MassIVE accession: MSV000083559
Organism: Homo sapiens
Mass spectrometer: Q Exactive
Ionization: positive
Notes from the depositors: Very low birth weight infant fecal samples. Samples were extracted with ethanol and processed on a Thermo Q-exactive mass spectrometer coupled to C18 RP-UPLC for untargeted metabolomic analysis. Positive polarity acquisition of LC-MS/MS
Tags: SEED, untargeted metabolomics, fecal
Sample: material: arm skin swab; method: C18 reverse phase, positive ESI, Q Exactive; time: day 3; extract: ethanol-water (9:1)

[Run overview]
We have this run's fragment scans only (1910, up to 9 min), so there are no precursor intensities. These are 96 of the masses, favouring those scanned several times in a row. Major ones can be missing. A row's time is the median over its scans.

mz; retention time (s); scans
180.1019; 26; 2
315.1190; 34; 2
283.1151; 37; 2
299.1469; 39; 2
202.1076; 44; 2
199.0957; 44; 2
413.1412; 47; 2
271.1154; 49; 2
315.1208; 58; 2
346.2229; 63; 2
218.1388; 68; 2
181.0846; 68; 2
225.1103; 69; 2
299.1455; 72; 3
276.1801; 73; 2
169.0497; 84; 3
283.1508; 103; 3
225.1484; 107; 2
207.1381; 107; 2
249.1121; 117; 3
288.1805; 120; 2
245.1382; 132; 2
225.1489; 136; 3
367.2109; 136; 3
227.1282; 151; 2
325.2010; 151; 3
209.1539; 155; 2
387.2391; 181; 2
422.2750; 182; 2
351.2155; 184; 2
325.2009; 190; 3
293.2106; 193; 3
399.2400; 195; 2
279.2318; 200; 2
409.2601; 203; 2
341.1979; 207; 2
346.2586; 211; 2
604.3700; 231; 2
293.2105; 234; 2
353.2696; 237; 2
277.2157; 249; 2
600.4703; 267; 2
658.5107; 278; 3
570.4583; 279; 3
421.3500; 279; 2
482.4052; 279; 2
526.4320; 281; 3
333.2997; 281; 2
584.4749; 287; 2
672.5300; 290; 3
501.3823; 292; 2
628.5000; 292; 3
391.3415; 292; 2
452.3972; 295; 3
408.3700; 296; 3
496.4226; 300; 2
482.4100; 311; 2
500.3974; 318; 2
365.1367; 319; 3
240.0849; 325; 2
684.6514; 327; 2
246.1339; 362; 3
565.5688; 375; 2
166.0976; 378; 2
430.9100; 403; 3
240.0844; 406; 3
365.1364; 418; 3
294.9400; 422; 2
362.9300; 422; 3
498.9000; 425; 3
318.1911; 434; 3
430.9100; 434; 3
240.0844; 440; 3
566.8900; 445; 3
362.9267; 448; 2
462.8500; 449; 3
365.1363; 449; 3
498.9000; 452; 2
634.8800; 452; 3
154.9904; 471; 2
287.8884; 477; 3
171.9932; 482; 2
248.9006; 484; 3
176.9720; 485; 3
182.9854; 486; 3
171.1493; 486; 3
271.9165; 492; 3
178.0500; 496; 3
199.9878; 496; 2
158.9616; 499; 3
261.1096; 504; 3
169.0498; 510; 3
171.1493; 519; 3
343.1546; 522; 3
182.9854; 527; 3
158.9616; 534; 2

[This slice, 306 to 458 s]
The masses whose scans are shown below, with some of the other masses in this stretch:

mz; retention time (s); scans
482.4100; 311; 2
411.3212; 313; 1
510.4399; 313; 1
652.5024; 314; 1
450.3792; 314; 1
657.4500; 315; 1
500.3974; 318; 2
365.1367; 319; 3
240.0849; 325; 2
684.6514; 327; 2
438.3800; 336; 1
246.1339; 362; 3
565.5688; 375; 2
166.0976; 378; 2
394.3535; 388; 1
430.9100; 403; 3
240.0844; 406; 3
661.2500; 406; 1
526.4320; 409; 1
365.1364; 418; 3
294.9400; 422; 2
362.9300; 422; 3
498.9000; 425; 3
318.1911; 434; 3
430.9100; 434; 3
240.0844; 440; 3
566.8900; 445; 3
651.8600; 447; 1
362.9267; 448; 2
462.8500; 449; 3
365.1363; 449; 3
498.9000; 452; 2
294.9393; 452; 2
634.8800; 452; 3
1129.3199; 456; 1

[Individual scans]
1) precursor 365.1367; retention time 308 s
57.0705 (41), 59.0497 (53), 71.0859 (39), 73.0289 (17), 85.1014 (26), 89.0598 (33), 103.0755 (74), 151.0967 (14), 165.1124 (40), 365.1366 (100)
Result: Best ion formula, uncertain: C20H22NaO5+. This spectrum alone may not be enough to confirm it.
Peak assignments:
- 57.0705: C4H9+
- 59.0497: C3H7O+
- 71.0859: C5H11+
- 73.0289: C3H5O2+
- 85.1014: C6H13+
- 103.0755: C5H11O2+
- 151.0967: C6H15O4+
- 365.1366: precursor

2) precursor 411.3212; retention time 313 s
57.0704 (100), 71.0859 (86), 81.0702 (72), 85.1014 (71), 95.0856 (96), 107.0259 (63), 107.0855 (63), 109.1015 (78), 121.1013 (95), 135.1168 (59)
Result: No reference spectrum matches. Formula: undetermined. Small ions: 135.1168 C10H15+, 121.1013 C9H13+, 109.1015 C8H13+, 107.0855 C8H11+, 95.0856 C7H11+, 85.1014 C6H13+, 81.0702 C6H9+, 71.0859 C5H11+, 57.0704 C4H9+.

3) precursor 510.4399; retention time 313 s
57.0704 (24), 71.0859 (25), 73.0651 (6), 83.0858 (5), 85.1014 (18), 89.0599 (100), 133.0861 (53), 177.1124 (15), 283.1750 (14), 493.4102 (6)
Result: Tentatively CCCCCCCCCCCCCCCOCCOCCOCCOCCOCCOCCO or a related isomer (C27H56O7, [M+NH4]+). Likely class: Organooxygen compounds.
Peak assignments:
- 57.0704: C4H9+
- 71.0859: C5H11+
- 73.0651: C4H9O+
- 83.0858: C6H11+
- 85.1014: C6H13+
- 283.1750: C12H27O7+
- 493.4102: C27H57O7+ (loss of NH3)

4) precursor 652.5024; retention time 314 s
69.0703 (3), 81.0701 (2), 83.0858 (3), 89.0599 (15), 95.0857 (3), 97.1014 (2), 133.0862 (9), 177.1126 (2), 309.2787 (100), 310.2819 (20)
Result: Tentatively CCCCCCCCC=CCCCCCCCC(=O)OCCOCCOCCOCCOCCOCCOCCOCCO or a related isomer (C34H66O10, [M+NH4]+). Likely class: Fatty Acyls.
Peak assignments:
- 309.2787: C20H37O2+

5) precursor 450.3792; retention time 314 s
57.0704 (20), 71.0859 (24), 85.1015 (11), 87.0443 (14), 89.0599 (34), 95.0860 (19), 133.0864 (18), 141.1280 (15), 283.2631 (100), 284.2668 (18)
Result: Ion C24H52NO6+, likely [M+NH4]+ of C24H48O6; structure open. Likely class: Glycerolipids. A better scan would help confirm this.
Chance of each structure for C24H48O6 [M+NH4]+:
- 3-(2,3-Dihydroxypropoxy)-2-hydroxypropyl stearate, CCCCCCCCCCCCCCCCCC(=O)OCC(O)COCC(O)CO: 43%
- CCCCCCCCCCCCCCCCCC(=O)OC(CO)COCC(O)CO: 8%
- CC(C)CCCCCCCCCCCCCCC(=O)OCC(O)COCC(O)CO: 4%
- [2-(2,3-dihydroxypropoxy)-3-hydroxypropyl] octadecanoate, CCCCCCCCCCCCCCCCCC(=O)OCC(CO)OCC(O)CO: 3%
- none of these: 42%
Peak assignments:
- 57.0704: C4H9+
- 71.0859: C5H11+
- 85.1015: C6H13+
- 87.0443: C4H7O2+
- 95.0860: C7H11+
- 141.1280: C9H17O+

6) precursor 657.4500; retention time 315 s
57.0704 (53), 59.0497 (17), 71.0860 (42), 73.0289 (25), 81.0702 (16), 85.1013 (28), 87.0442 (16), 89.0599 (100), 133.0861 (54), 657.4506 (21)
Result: Ion C34H66NaO10+, likely [M+Na]+ of C34H66O10; structure open. Likely class: Fatty Acyls. This ion alone may not settle the call.
Peak assignments:
- 57.0704: C4H9+
- 59.0497: C3H7O+
- 71.0860: C5H11+
- 73.0289: C3H5O2+
- 81.0702: C6H9+
- 85.1013: C6H13+
- 87.0442: C4H7O2+
- 657.4506: precursor

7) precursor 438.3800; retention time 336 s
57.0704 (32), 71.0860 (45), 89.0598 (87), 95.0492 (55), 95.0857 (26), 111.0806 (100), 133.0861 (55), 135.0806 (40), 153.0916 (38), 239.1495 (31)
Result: Ion C23H52NO6+, likely [M+NH4]+ of C23H48O6; structure open. Likely class: Organooxygen compounds. A better scan would help confirm this.
Peak assignments:
- 57.0704: C4H9+
- 71.0860: C5H11+
- 95.0492: C6H7O+
- 95.0857: C7H11+
- 111.0806: C7H11O+
- 135.0806: C9H11O+
- 153.0916: C9H13O2+
- 239.1495: C10H23O6+

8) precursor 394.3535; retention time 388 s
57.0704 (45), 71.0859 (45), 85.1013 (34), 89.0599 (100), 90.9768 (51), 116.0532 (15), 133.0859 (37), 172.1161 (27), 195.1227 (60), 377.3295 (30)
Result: Best ion formula, uncertain: C21H48NO5+. This spectrum alone may not be enough to confirm it.
Chance of each structure for C21H44O5 [M+NH4]+:
- 2-[2-[2-(2-tridecoxyethoxy)ethoxy]ethoxy]ethanol, CCCCCCCCCCCCCOCCOCCOCCOCCO: 10%
- none of these: 90%
Peak assignments:
- 57.0704: C4H9+
- 71.0859: C5H11+
- 85.1013: C6H13+
- 195.1227: C8H19O5+

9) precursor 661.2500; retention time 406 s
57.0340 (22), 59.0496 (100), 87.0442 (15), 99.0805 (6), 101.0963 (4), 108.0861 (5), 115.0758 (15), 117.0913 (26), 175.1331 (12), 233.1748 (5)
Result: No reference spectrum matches. Tentative formulas, best first: C33H41O14+, score 0.35. Small ions: 87.0442 C4H7O2+, 59.0496 C3H7O+, 57.0340 C3H5O+.

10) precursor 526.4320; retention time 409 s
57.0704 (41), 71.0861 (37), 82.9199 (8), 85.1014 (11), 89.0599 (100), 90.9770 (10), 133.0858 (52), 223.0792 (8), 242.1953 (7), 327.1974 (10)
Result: Tentatively CCCCCCCCCCCCCOCCOCCOCCOCCOCCOCCOCCO or a related isomer (C27H56O8, [M+NH4]+). Likely class: Organooxygen compounds.
Peak assignments:
- 57.0704: C4H9+
- 71.0861: C5H11+
- 85.1014: C6H13+

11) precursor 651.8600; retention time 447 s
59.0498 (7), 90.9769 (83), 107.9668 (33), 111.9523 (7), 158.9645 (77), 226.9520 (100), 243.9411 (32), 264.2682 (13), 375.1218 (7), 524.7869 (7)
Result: Reads as inorganic or metal-containing ion.

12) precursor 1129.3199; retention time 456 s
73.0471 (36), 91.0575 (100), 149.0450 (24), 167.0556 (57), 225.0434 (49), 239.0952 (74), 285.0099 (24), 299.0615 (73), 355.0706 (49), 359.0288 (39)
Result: Reads as siloxane background ion.

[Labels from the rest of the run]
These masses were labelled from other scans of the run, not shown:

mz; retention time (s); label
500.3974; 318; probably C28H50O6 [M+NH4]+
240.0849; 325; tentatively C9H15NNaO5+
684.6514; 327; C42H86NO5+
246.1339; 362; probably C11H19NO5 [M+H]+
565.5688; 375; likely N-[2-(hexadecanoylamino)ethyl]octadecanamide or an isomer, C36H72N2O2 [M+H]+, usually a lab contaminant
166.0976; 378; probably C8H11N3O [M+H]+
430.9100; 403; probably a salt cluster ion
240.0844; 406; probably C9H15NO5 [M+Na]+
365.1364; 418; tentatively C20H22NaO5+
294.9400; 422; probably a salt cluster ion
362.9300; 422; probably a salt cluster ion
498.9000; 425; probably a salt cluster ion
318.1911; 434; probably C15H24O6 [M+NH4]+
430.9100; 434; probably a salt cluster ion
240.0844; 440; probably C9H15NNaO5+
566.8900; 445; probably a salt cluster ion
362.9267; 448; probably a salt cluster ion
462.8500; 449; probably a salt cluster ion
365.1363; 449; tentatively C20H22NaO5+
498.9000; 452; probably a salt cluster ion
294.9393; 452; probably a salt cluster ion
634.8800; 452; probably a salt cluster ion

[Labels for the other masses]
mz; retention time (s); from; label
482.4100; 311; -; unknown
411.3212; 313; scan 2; unknown
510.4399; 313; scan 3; tentatively CCCCCCCCCCCCCCCOCCOCCOCCOCCOCCOCCO or an isomer, C27H56O7 [M+NH4]+, usually a lab contaminant
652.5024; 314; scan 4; tentatively CCCCCCCCC=CCCCCCCCC(=O)OCCOCCOCCOCCOCCOCCOCCOCCO or an isomer, C34H66O10 [M+NH4]+, usually a lab contaminant
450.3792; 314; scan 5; probably C24H48O6 [M+NH4]+
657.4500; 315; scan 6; probably C34H66O10 [M+Na]+
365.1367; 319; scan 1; tentatively C20H22NaO5+
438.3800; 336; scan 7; probably C23H48O6 [M+NH4]+
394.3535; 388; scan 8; tentatively C21H48NO5+
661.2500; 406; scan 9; unknown
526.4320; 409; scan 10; tentatively CCCCCCCCCCCCCOCCOCCOCCOCCOCCOCCOCCO or an isomer, C27H56O8 [M+NH4]+, usually a lab contaminant
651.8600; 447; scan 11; probably an inorganic or metal-containing ion
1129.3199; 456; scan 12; probably a siloxane background ion